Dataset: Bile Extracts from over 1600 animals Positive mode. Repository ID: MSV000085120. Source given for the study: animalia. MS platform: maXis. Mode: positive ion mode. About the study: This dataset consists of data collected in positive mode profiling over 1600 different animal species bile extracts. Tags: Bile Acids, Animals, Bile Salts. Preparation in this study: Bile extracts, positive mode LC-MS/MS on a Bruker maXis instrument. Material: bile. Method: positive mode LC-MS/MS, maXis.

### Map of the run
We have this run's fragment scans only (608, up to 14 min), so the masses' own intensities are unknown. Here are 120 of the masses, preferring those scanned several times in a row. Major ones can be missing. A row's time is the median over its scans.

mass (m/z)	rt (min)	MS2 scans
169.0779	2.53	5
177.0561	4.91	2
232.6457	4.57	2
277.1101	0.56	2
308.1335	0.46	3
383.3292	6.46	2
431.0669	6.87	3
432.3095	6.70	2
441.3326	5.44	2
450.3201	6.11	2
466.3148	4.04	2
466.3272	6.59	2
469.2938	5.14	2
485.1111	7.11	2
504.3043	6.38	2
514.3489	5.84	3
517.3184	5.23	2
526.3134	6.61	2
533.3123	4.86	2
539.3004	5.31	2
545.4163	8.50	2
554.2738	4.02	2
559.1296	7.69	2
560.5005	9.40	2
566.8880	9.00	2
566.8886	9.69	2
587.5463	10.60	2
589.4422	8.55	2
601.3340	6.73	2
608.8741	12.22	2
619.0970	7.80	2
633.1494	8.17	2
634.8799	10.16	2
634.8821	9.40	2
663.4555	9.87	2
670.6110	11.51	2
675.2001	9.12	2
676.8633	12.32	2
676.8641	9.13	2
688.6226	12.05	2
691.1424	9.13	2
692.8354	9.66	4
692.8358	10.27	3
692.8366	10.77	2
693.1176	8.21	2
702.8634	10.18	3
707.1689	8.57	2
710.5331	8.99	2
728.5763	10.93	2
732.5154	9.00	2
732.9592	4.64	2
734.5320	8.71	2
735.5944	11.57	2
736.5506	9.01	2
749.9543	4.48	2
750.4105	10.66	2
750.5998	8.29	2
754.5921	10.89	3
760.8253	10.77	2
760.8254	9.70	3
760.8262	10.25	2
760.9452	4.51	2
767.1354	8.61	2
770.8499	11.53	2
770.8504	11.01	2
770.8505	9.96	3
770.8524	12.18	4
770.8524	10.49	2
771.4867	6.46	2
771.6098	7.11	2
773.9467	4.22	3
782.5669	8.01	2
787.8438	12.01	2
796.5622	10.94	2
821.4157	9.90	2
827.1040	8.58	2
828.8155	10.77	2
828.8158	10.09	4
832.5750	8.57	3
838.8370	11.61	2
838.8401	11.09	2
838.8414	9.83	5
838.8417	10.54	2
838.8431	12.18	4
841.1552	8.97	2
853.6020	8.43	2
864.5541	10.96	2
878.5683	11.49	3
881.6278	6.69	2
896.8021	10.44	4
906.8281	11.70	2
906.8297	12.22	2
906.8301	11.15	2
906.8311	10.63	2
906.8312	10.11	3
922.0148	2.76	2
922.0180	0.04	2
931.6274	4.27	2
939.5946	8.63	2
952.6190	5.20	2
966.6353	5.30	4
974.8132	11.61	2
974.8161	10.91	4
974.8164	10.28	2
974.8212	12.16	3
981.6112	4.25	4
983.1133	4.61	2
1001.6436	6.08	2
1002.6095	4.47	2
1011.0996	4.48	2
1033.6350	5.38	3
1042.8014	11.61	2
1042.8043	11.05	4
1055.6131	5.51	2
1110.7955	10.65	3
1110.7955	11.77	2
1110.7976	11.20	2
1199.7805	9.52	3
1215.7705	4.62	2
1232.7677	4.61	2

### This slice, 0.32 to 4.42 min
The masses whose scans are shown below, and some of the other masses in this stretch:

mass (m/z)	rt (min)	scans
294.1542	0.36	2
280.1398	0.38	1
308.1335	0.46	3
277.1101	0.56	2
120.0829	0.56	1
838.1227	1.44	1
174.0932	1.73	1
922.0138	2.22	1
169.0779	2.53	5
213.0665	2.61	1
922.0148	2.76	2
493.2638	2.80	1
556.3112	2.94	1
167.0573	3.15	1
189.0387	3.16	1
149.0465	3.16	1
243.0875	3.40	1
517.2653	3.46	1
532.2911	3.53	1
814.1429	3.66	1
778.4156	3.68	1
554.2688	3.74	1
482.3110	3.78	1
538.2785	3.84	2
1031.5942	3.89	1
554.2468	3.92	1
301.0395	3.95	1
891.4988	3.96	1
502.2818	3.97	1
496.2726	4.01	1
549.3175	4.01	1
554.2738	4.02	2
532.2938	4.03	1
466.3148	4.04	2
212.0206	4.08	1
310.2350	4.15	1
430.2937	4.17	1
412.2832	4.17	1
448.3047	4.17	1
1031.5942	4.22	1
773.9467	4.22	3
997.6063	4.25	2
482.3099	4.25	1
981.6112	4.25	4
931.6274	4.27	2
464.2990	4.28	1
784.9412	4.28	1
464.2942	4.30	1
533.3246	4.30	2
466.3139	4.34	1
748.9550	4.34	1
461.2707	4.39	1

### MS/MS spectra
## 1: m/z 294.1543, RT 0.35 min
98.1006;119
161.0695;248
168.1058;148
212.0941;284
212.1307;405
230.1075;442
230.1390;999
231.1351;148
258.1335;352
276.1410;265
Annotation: Best ion formula, uncertain: C12H24NO7+. Estimated probability 0.87.
Peak formulas, by exact mass:
258.1335 = C12H20NO5+ loss of 2 H2O
230.1390 = C11H20NO4+ loss of CH2O2 + H2O
212.1307 = C11H18NO3+
212.0941 = C10H14NO4+

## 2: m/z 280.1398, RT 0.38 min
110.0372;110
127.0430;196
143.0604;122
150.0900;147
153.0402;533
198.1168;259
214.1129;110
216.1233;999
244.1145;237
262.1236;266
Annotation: Ion C11H22NO7+, likely [M+H]+ of C11H21NO7; structure open. This scan alone may not settle the call. Estimated probability 0.74.
Peak formulas, by exact mass:
216.1233 = C10H18NO4+ loss of CH2O2 + H2O
153.0402 = C4H9O6+ loss of C7H13NO
Chance of each structure for C11H21NO7 [M+H]+:
CC(C)C(NCC(=O)C(O)C(O)C(O)CO)C(=O)O, p=29%
N-(1-Deoxy-1-fructosyl)valine, CC(C)C(NCC1(O)OC(CO)C(O)C1O)C(=O)O, p=7%
N-(1-deoxy-fructopyranos-1-yl)-valine betaine, CC(C)C(NCC1(O)OCC(O)C(O)C1O)C(=O)O, p=5%
none of these, p=59%

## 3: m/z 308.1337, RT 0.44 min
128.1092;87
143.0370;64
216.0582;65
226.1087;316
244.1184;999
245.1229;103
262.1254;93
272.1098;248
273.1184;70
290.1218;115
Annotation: The ion is C12H22NO8+. This scan alone may not settle the call. Estimated probability 0.96.
Peak formulas, by exact mass:
244.1184 = C11H18NO5+ loss of CH2O2 + H2O
226.1087 = C11H16NO4+

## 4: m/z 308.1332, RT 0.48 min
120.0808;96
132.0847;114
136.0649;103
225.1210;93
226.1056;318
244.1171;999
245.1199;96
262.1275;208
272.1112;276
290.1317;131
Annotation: The ion is C12H22NO8+. Estimated probability 0.98.
Peak formulas, by exact mass:
262.1275 = C11H20NO6+ loss of CH2O2
244.1171 = C11H18NO5+ loss of CH2O2 + H2O
120.0808 = C8H10N+

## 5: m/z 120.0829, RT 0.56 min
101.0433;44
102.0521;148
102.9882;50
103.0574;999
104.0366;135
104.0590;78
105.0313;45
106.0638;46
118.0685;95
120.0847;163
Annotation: Losses from the precursor: NH3 to 103.0574. Ranked ion formulas (unconfirmed): C5H14NS+ 0.49.

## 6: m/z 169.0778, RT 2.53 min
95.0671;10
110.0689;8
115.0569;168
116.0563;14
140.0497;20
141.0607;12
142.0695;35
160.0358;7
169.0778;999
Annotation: Ranked ion formulas (unconfirmed): C8H13N2S+ 0.30.

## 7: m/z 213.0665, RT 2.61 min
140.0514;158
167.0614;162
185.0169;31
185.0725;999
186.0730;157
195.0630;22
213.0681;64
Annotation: Ion C12H9N2O2+, likely [M+H]+ of C12H8N2O2; structure open. This scan alone may not settle the call. Estimated probability 0.78.
Peak formulas, by exact mass:
213.0681 = C12H9N2O2+ precursor
185.0725 = C11H9N2O+ loss of CO
167.0614 = C11H7N2+ loss of CH2O2
140.0514 = C10H6N+ loss of C2H3NO2
Chance of each structure for C12H8N2O2 [M+H]+:
9H-pyrido[3,4-b]indole-3-carboxylic acid, O=C(O)c1cc2c(cn1)[nH]c1ccccc12, p=17%
1,6-Phenazinediol, O=c1cccc2[nH]c3c(O)cccc3nc1-2, p=3%
none of these, p=80%

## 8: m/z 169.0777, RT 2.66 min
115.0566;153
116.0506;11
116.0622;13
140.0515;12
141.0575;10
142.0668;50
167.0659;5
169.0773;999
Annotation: Ion C11H9N2+, likely [M+H]+ of C11H8N2; structure open.

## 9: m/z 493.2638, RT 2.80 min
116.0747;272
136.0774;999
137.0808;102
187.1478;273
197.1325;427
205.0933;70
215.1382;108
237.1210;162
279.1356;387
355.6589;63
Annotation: Best ion formula, uncertain: C24H37N4O7+. Estimated probability 0.54.
Peak formulas, by exact mass:
279.1356 = C14H19N2O4+
237.1210 = C7H17N4O5+
215.1382 = C10H19N2O3+
205.0933 = C6H13N4O4+
197.1325 = C15H17+
187.1478 = C14H19+
136.0774 = C8H10NO+

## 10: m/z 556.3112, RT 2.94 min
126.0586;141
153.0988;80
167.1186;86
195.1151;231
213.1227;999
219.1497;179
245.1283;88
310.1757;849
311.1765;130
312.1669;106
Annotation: Ion C29H42N5O6+, likely [M+H]+ of C29H41N5O6; structure open. Estimated probability 0.91. Class: Polypeptides. This scan alone may not settle the call.
Peak formulas, by exact mass:
312.1669 = C13H22N5O4+
219.1497 = C13H19N2O+
195.1151 = C10H15N2O2+
167.1186 = C9H15N2O+
Chance of each structure for C29H41N5O6 [M+H]+:
CC(C)C(NC(=O)C(N)Cc1ccccc1)C(=O)N1CCCC1C(=O)N1CCCC1C(=O)N1CCCC1C(=O)O (in silico), p=9%
CC(C)C(N)C(=O)NC(Cc1ccccc1)C(=O)N1CCCC1C(=O)N1CCCC1C(=O)N1CCCC1C(=O)O (in silico), p=4%
none of these, p=87%

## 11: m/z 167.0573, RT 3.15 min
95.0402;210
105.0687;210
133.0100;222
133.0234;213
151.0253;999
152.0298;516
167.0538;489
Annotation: Best ion formula, uncertain: C6H7N4O2+. This scan alone may not settle the call.

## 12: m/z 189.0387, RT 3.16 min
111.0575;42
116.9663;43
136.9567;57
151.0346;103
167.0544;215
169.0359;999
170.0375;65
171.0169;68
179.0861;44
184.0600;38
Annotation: Best ion formula, uncertain: C6H6N4NaO2+. Another ion of the same compound would help confirm this. Some main peaks are unassigned, so the spectrum may be mixed.

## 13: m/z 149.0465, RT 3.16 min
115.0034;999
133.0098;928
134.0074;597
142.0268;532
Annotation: Best ion formula, uncertain: C6H13S2+. This scan alone may not settle the call. Some main peaks are unassigned, so the spectrum may be mixed.

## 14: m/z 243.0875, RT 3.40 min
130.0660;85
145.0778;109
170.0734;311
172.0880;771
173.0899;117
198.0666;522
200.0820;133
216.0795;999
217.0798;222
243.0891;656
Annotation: Level 2: lumichrome | C12H10N4O2 | [M+H]+ | Cc1cc2nc3[nH]c(=O)[nH]c(=O)c3nc2cc1C.
Peak formulas, by exact mass:
243.0891 = C12H11N4O2+ precursor
216.0795 = C11H10N3O2+ loss of HCN
200.0820 = C11H10N3O+ loss of HNCO
198.0666 = C11H8N3O+ loss of CH3NO
172.0880 = C10H10N3+ loss of C2HNO2
145.0778 = C9H9N2+ loss of C3H2N2O2
130.0660 = C9H8N+ loss of C3H3N3O2

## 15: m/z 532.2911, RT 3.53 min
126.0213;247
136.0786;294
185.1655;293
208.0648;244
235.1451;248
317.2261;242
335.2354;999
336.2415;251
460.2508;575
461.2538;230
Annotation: Ion C26H46NO8S+, likely [M+H]+ of C26H45NO8S; structure open. Estimated probability 0.91.
Peak formulas, by exact mass:
317.2261 = C24H29+
208.0648 = C7H14NO4S+
136.0786 = C5H14NOS+
126.0213 = C2H8NO3S+
Chance of each structure for C26H45NO8S [M+H]+:
CC(CCC(=O)NCCS(=O)(=O)O)C1CCC2C3C(O)CC4C(O)C(O)CCC4(C)C3CC(O)C12C, p=11%
CC(CCC(=O)NCCS(=O)(=O)O)C1CCC2C3C(O)CC4CC(O)CCC4(CO)C3CC(O)C12C (in silico), p=5%
CC(CCC(=O)NCCS(=O)(=O)O)C1CCC2C3C(O)CC4CC(O)CCC4(C)C3CC(O)C12CO (in silico), p=3%
none of these, p=81%

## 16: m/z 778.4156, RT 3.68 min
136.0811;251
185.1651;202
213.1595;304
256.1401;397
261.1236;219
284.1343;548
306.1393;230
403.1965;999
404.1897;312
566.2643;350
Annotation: [M+H]+ of C40H55N7O9; a weak lead is CCC(C)C(N)C(=O)NC(C(=O)NC(Cc1ccc(O)cc1)C(=O)N1CCCC1C(=O)NC(Cc1c[nH]c2ccccc12)C(=O)NC(C(=O)O)C(C)O)C(C)C or something close to it. Estimated probability 0.52.
Peak formulas, by exact mass:
261.1236 = C14H17N2O3+
185.1651 = C10H21N2O+
Chance of each structure for C40H55N7O9 [M+H]+:
CCC(C)C(N)C(=O)NC(C(=O)NC(Cc1ccc(O)cc1)C(=O)N1CCCC1C(=O)NC(Cc1c[nH]c2ccccc12)C(=O)NC(C(=O)O)C(C)O)C(C)C, p=23%
none of these, p=77%

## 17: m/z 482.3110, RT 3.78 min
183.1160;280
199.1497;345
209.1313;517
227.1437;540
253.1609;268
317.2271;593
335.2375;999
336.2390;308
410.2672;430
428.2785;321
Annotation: Ion C26H44NO7+, likely [M+H]+ of C26H43NO7; structure open. Estimated probability 0.95.
Peak formulas, by exact mass:
335.2375 = C24H31O+
317.2271 = C24H29+
253.1609 = C18H21O+
227.1437 = C16H19O+
199.1497 = C15H19+
Chance of each structure for C26H43NO7 [M+H]+:
CC(CCC(=O)NCC(=O)O)C1CCC2C3C(O)CC4C(O)C(O)CCC4(C)C3CC(O)C12C, p=6%
CC(CCC(=O)NCC(=O)O)C1CCC2C3C(O)C(O)C4CC(O)CCC4(C)C3CC(O)C12C (in silico), p=5%
CC(CCC(=O)NCC(=O)O)C1CCC2C3C(O)CC4CC(O)CC(O)C4(C)C3CC(O)C12C (in silico), p=3%
none of these, p=86%

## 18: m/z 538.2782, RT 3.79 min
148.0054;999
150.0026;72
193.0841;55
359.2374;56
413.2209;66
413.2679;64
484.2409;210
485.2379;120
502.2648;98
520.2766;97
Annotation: Ion C26H45NNaO7S+, likely [M+Na]+ of C26H45NO7S; structure open. Estimated probability 0.96.
Peak formulas, by exact mass:
520.2766 = C26H43NNaO6S+ loss of H2O
413.2679 = C24H38NaO4+ loss of C2H7NO3S
193.0841 = C9H14NaO3+
148.0054 = C2H7NNaO3S+
Chance of each structure for C26H45NO7S [M+Na]+:
taurohyocholic acid, CC(CCC(=O)NCCS(=O)(=O)O)C1CCC2C3C(O)C(O)C4CC(O)CCC4(C)C3CCC12C, p=10%
Taurocholic acid, CC(CCC(=O)NCCS(=O)(=O)O)C1CCC2C3C(O)CC4CC(O)CCC4(C)C3CC(O)C12C, p=5%
CC(CCC(=O)NCCS(=O)(=O)O)C1CCC2C3(O)CCC4CC(O)CCC4(C)C3CC(O)C12C, p=4%
CC(CCC(=O)NCCS(=O)(=O)O)C1CCC2C3CC(O)C4CC(O)CCC4(C)C3CC(O)C12C, p=4%
none of these, p=77%

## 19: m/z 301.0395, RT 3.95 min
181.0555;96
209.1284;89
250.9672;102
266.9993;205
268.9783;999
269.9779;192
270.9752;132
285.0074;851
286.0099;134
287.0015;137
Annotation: Likely siloxane background ion. Estimated probability 0.95.

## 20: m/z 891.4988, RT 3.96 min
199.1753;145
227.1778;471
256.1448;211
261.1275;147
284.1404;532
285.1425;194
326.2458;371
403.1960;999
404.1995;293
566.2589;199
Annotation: Best ion formula, uncertain: C46H67N8O10+. Estimated probability 0.61.
Peak formulas, by exact mass:
326.2458 = C17H32N3O3+
284.1404 = C16H18N3O2+
256.1448 = C15H18N3O+
227.1778 = C12H23N2O2+
Chance of each structure for C46H66N8O10 [M+H]+:
CCC(C)C(NC(=O)C(N)CC(C)C)C(=O)NC(C(=O)NC(Cc1ccc(O)cc1)C(=O)N1CCCC1C(=O)NC(Cc1c[nH]c2ccccc12)C(=O)NC(C(=O)O)C(C)O)C(C)C, p=34%
none of these, p=66%

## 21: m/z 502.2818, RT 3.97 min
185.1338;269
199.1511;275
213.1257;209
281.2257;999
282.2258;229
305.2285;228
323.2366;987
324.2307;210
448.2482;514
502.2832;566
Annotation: C25H43NO7S, [M+H]+: CC(CC(=O)NCCS(=O)(=O)O)C1CCC2C3C(O)CC4CC(O)CCC4(C)C3CC(O)C12C or an isomer (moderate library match).
Peak formulas, by exact mass:
502.2832 = C25H44NO7S+ precursor
323.2366 = C23H31O+
305.2285 = C23H29+
282.2258 = C17H32NS+
199.1511 = C12H23S+
185.1338 = C14H17+

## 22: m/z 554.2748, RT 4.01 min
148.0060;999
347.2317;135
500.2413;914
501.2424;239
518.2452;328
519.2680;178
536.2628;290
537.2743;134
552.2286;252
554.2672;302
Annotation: Ion C26H45NNaO8S+, likely [M+Na]+ of C26H45NO8S; structure open. This scan alone may not settle the call. Estimated probability 0.91.

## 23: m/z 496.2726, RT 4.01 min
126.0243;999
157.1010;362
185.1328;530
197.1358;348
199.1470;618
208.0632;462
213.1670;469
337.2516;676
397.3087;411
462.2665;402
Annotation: Ion C26H42NO6S+, likely [M+H-2H2O]+ of C26H45NO8S; structure open. Estimated probability 0.74.
Peak formulas, by exact mass:
337.2516 = C24H33O+
213.1670 = C13H25S+
197.1358 = C12H21S+
185.1328 = C14H17+
157.1010 = C12H13+

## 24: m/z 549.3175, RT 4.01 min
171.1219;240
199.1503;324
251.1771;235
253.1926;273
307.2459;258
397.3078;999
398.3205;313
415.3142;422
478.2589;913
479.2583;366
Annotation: Elutes with scan 22, and the two masses fit one molecule, C26H45NO8S, as [M+Na]+ there and [M+NH4]+ here. So this ion is probably C26H49N2O8S+.
Peak formulas, by exact mass:
479.2583 = C25H39N2O5S+
397.3078 = C22H41N2O4+ loss of C4H8O4S
253.1926 = C14H25N2O2+
251.1771 = C14H23N2O2+
199.1503 = C15H19+
171.1219 = C10H19S+
Chance of each structure for C26H45NO8S [M+NH4]+:
CC(CCC(=O)NCCS(=O)(=O)O)C1CCC2C3C(O)CC4C(O)C(O)CCC4(C)C3CC(O)C12C, p=7%
CC(CCC(=O)NCCS(=O)(=O)O)C1CCC2(O)C3C(O)CC4CC(O)CC(O)C4(C)C3CCC12C, p=5%
CC(CCC(=O)NCCS(=O)(=O)O)C1CCC2C3C(O)CC4CC(O)CC(O)C4(C)C3CC(O)C12C (in silico), p=3%
none of these, p=85%

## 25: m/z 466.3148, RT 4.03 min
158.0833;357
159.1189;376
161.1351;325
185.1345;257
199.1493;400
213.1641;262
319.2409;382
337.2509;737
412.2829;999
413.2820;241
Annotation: [M+H]+ of C26H43NO6, probably glycocholic acid, CC(CCC(=O)NCC(=O)O)C1CCC2C3C(O)CC4CC(O)CCC4(C)C3CC(O)C12C. Estimated probability 0.83.
Peak formulas, by exact mass:
319.2409 = C24H31+
213.1641 = C16H21+
199.1493 = C15H19+
185.1345 = C14H17+
159.1189 = C12H15+
158.0833 = C7H12NO3+
Chance of each structure for C26H43NO6 [M+H]+:
glycocholic acid, CC(CCC(=O)NCC(=O)O)C1CCC2C3C(O)CC4CC(O)CCC4(C)C3CC(O)C12C, p=83%
none of these, p=17%

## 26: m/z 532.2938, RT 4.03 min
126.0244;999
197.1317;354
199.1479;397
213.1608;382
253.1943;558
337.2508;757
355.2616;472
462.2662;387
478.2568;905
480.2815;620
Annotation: Comes out with scan 22, and the two masses fit one molecule, C26H45NO8S, as [M+Na]+ there and [M+H]+ here. The ion is then C26H46NO8S+.
Peak formulas, by exact mass:
253.1943 = C19H25+
199.1479 = C15H19+
Chance of each structure for C26H45NO8S [M+H]+:
CC(CC(O)C(=O)NCCS(=O)(=O)O)C1CC(O)C2C3C(O)CC4CC(O)CCC4(C)C3CCC12C, p=9%
CC(CC(O)C(=O)NCCS(=O)(=O)O)C1CCC2C3C(O)C(O)C4CC(O)CCC4(C)C3CCC12C (in silico), p=8%
none of these, p=83%

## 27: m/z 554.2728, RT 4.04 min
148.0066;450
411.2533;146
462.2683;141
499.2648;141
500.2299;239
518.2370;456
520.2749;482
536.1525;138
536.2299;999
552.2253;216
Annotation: Best ion formula, uncertain: C26H45NNaO8S+. This scan alone may not settle the call.

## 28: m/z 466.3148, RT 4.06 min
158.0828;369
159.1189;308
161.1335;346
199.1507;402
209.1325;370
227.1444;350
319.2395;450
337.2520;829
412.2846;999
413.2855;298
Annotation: [M+H]+ of C26H43NO6; probably glycocholic acid, CC(CCC(=O)NCC(=O)O)C1CCC2C3C(O)CC4CC(O)CCC4(C)C3CC(O)C12C or a near isomer. Estimated probability 0.72.
Peak formulas, by exact mass:
412.2846 = C26H38NO3+ loss of 3 H2O
337.2520 = C24H33O+
227.1444 = C16H19O+
209.1325 = C16H17+
199.1507 = C15H19+
161.1335 = C12H17+
159.1189 = C12H15+
158.0828 = C7H12NO3+

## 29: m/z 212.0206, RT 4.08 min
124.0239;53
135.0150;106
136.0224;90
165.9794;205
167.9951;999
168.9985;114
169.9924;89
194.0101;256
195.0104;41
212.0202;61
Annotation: [M+H]+ of C9H9NOS2, probably 2-(1,3-benzothiazol-2-ylsulfanyl)ethanol, OCCSc1nc2ccccc2s1. Estimated probability 0.73.
Peak formulas, by exact mass:
212.0202 = C9H10NOS2+ precursor
194.0101 = C9H8NS2+ loss of H2O
167.9951 = C7H6NS2+ loss of C2H4O
165.9794 = C7H4NS2+ loss of C2H6O
136.0224 = C7H6NS+ loss of C2H4OS
Chance of each structure for C9H9NOS2 [M+H]+:
2-(1,3-benzothiazol-2-ylsulfanyl)ethanol, OCCSc1nc2ccccc2s1, p=73%
1-(1,3-benzothiazol-2-ylsulfanyl)ethanol, CC(O)Sc1nc2ccccc2s1, p=3%
2-(2,1-benzothiazol-3-ylsulfanyl)ethanol, OCCSc1snc2ccccc12, p=3%
none of these, p=21%

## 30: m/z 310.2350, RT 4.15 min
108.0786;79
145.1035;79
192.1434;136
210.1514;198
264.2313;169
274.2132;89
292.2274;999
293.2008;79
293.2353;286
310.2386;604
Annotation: Losses from the precursor: H2O to 292.2274, CH2O2 to 264.2313. Ranked ion formulas (unconfirmed): C18H32NO3+ 0.87. The first would be C18H31NO3 as [M+H]+. Assuming C18H32NO3+: peaks explained: 292.2274 C18H30NO2+, 264.2313 C17H30NO+, 210.1514 C12H20NO2+.

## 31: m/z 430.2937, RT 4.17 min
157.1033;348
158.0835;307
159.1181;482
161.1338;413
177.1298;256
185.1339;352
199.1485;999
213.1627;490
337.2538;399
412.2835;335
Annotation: Tentatively glycohyocholic acid, CC(CCC(=O)NCC(=O)O)C1CCC2C3C(O)C(O)C4CC(O)CCC4(C)C3CCC12C (C26H43NO6, [M+H-2H2O]+). Estimated probability 0.56.
Peak formulas, by exact mass:
412.2835 = C26H38NO3+ loss of H2O
337.2538 = C24H33O+ loss of C2H7NO3
199.1485 = C15H19+
185.1339 = C14H17+
177.1298 = C12H17O+
161.1338 = C12H17+
159.1181 = C12H15+
157.1033 = C12H13+
Chance of each structure for C26H43NO6 [M+H-2H2O]+:
glycohyocholic acid, CC(CCC(=O)NCC(=O)O)C1CCC2C3C(O)C(O)C4CC(O)CCC4(C)C3CCC12C, p=56%
none of these, p=44%

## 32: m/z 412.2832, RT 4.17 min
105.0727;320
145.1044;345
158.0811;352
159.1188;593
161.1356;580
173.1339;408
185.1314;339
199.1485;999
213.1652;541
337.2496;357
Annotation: The ion is C26H38NO3+. May be an in-source fragment. Estimated probability 0.96.
Peak formulas, by exact mass:
213.1652 = C16H21+ loss of C10H17NO3
199.1485 = C15H19+
173.1339 = C13H17+
159.1188 = C12H15+
158.0811 = C7H12NO3+

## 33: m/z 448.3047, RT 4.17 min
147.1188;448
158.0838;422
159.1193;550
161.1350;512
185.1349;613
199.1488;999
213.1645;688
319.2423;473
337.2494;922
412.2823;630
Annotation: Appears at about the same time as scan 31, and together they fit one molecule, C26H43NO6, as [M+H-2H2O]+ there and [M+H-H2O]+ here. [M+H-H2O]+ of C26H43NO6; probably glycohyocholic acid, CC(CCC(=O)NCC(=O)O)C1CCC2C3C(O)C(O)C4CC(O)CCC4(C)C3CCC12C or a near isomer. Estimated probability 0.72.
Peak formulas, by exact mass:
319.2423 = C24H31+
213.1645 = C16H21+
199.1488 = C15H19+
185.1349 = C14H17+
147.1188 = C11H15+
Chance of each structure:
glycohyocholic acid, CC(CCC(=O)NCC(=O)O)C1CCC2C3C(O)C(O)C4CC(O)CCC4(C)C3CCC12C as [M+H-H2O]+, p=9%
CC(CCC(=O)NCC(=O)O)C1CCC2C3C(O)C=C4CC(O)CCC4(C)C3CCC12C as [M+H]+, p=5%
none of these, p=86%

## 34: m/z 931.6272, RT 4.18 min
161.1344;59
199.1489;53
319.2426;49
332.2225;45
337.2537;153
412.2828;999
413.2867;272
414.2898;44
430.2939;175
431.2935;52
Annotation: The ion is C52H87N2O12+. Estimated probability 1.00.
Peak formulas, by exact mass:
337.2537 = C24H33O+
332.2225 = C20H30NO3+
199.1489 = C15H19+
161.1344 = C12H17+

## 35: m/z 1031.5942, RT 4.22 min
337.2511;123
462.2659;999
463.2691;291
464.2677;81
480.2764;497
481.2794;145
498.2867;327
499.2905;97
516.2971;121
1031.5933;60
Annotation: The ion is C52H91N2O14S2+. Estimated probability 1.00.

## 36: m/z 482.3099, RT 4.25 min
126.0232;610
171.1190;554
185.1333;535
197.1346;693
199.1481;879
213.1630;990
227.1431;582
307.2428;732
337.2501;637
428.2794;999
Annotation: Ion C26H44NO7+, likely [M+H]+ of C26H43NO7; structure open. Estimated probability 0.93.
Peak formulas, by exact mass:
307.2428 = C23H31+
227.1431 = C16H19O+
213.1630 = C16H21+
199.1481 = C15H19+
197.1346 = C15H17+
185.1333 = C14H17+
171.1190 = C13H15+
Chance of each structure for C26H43NO7 [M+H]+:
CC(CC(O)C(=O)NCC(=O)O)C1CCC2C3C(O)CC4CC(O)CCC4(C)C3CC(O)C12C (in silico), p=13%
none of these, p=87%

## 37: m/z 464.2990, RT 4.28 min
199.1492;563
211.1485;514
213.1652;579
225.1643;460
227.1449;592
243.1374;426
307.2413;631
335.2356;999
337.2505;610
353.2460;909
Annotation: The ion is C26H42NO6+. This scan alone may not settle the call. Estimated probability 0.98.
Peak formulas, by exact mass:
335.2356 = C24H31O+
307.2413 = C23H31+
243.1374 = C16H19O2+
227.1449 = C16H19O+
225.1643 = C17H21+
213.1652 = C16H21+
211.1485 = C16H19+
199.1492 = C15H19+

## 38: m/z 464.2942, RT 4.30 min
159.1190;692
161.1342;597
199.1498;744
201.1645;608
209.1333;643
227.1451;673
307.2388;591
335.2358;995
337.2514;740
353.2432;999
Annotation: Small ions: 161.1342 C12H17+.

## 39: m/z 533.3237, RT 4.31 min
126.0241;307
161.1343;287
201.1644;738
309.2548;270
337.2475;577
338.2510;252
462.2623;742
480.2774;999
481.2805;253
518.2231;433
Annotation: Tentatively CC(CC(O)C(=O)NCCS(=O)(=O)O)C1CCC2C3C(O)CC4CC(O)CCC4(C)C3CCC12C (C26H45NO7S, [M+NH4]+). Estimated probability 0.55.
Peak formulas, by exact mass:
480.2774 = C26H42NO5S+ loss of 2 H2O + NH3
309.2548 = C18H33N2O2+
201.1644 = C15H21+
161.1343 = C12H17+
Chance of each structure for C26H45NO7S [M+NH4]+:
CC(CC(O)C(=O)NCCS(=O)(=O)O)C1CCC2C3C(O)CC4CC(O)CCC4(C)C3CCC12C, p=55%
taurohyocholic acid, CC(CCC(=O)NCCS(=O)(=O)O)C1CCC2C3C(O)C(O)C4CC(O)CCC4(C)C3CCC12C, p=6%
CC(CCC(=O)NCCS(=O)(=O)O)C1CCC2C3C(O)CC4(O)CC(O)CCC4(C)C3CCC12C, p=4%
none of these, p=35%

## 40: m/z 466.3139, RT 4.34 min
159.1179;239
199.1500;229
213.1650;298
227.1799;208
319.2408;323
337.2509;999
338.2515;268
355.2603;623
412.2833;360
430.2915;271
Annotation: The ion is C26H44NO6+. Estimated probability 1.00. Class: Steroids and steroid derivatives.
Peak formulas, by exact mass:
319.2408 = C24H31+
227.1799 = C17H23+
213.1650 = C16H21+
199.1500 = C15H19+
159.1179 = C12H15+

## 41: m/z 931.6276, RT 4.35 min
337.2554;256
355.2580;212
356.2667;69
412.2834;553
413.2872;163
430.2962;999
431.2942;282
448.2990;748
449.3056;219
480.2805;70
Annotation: [2M+H]+ of C26H43NO6; a weak lead is glycocholic acid, CC(CCC(=O)NCC(=O)O)C1CCC2C3C(O)CC4CC(O)CCC4(C)C3CC(O)C12C or something close to it. Estimated probability 0.62. Class: Steroids and steroid derivatives. Another ion of the same compound would help confirm this.
Peak formulas, by exact mass:
430.2962 = C26H40NO4+
355.2580 = C19H35N2O4+
337.2554 = C24H33O+

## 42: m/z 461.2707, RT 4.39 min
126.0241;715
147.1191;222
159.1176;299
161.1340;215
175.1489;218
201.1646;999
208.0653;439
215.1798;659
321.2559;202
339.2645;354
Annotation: Best ion formula, uncertain: C27H41O4S+. Another ion of the same compound would help confirm this. Estimated probability 0.63.
Peak formulas, by exact mass:
215.1798 = C16H23+
201.1646 = C15H21+
175.1489 = C13H19+
161.1340 = C12H17+
159.1176 = C12H15+

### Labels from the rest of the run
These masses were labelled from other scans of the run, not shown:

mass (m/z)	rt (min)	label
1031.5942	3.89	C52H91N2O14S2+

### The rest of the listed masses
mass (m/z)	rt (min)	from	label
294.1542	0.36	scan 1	tentatively C12H24NO7+
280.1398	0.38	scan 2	probably C11H21NO7 [M+H]+
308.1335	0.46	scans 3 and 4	probably C12H22NO8+
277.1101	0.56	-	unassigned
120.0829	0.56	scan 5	unassigned
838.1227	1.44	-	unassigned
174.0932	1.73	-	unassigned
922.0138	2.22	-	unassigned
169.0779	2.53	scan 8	probably C11H8N2 [M+H]+
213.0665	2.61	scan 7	probably C12H8N2O2 [M+H]+
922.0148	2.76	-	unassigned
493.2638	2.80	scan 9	tentatively C24H37N4O7+
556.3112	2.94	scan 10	probably C29H41N5O6 [M+H]+
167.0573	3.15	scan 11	tentatively C6H7N4O2+
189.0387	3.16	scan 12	tentatively C6H6N4NaO2+ (the spectrum may be mixed)
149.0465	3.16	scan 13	tentatively C6H13S2+ (the spectrum may be mixed)
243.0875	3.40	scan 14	putatively lumichrome, C12H10N4O2 [M+H]+
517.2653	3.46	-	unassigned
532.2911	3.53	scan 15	probably C26H45NO8S [M+H]+
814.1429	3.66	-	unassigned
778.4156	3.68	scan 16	tentatively CCC(C)C(N)C(=O)NC(C(=O)NC(Cc1ccc(O)cc1)C(=O)N1CCCC1C(=O)NC(Cc1c[nH]c2ccccc12)C(=O)NC(C(=O)O)C(C)O)C(C)C or an isomer, C40H55N7O9 [M+H]+
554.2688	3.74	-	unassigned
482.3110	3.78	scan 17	probably C26H43NO7 [M+H]+
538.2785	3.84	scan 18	probably C26H45NO7S [M+Na]+
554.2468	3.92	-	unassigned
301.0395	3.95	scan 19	probably a siloxane background ion
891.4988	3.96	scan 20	tentatively C46H67N8O10+
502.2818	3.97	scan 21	tentatively CC(CC(=O)NCCS(=O)(=O)O)C1CCC2C3C(O)CC4CC(O)CCC4(C)C3CC(O)C12C or an isomer, C25H43NO7S [M+H]+
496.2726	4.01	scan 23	probably C26H45NO8S [M+H-2H2O]+
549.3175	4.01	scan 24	probably C26H45NO8S [M+NH4]+
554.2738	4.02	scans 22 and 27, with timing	probably [M+Na]+ of the molecule that gives 532.2938 (C26H45NO8S)
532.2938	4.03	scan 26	probably C26H45NO8S [M+H]+
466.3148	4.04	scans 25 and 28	likely glycocholic acid, C26H43NO6 [M+H]+
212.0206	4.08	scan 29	likely 2-(1,3-benzothiazol-2-ylsulfanyl)ethanol, C9H9NOS2 [M+H]+, usually a lab contaminant
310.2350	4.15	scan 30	unassigned
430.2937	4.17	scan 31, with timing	probably [M+H-2H2O]+ of the molecule that gives 448.3047 (likely glycohyocholic acid or an isomer)
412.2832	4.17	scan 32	C26H38NO3+
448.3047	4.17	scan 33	likely glycohyocholic acid or an isomer, C26H43NO6 [M+H-H2O]+
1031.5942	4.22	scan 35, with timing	probably [2M+H]+ of the molecule that gives 533.3246 (C26H45NO7S)
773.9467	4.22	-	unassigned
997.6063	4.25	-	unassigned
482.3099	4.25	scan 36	probably C26H43NO7 [M+H]+
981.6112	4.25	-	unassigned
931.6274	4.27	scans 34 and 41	tentatively glycocholic acid or an isomer, C26H43NO6 [2M+H]+
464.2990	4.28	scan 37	probably C26H42NO6+
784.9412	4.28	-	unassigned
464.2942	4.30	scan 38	unassigned
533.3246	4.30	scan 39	tentatively CC(CC(O)C(=O)NCCS(=O)(=O)O)C1CCC2C3C(O)CC4CC(O)CCC4(C)C3CCC12C, C26H45NO7S [M+NH4]+
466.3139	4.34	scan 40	C26H44NO6+
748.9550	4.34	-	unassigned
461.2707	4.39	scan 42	tentatively C27H41O4S+

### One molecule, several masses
- At 4.03 min, 2 masses probably come from one molecule, C26H45NO8S: 532.2938 [M+H]+ and 554.2738 [M+Na]+.
- At 4.17 min, 2 masses probably come from one molecule, likely glycohyocholic acid or an isomer (C26H43NO6): 448.3047 [M+H-H2O]+ and 430.2937 [M+H-2H2O]+.
- At 4.30 min, 2 masses probably come from one molecule, tentatively CC(CC(O)C(=O)NCCS(=O)(=O)O)C1CCC2C3C(O)CC4CC(O)CCC4(C)C3CCC12C (C26H45NO7S): 533.3246 [M+NH4]+ and 1031.5942 [2M+H]+.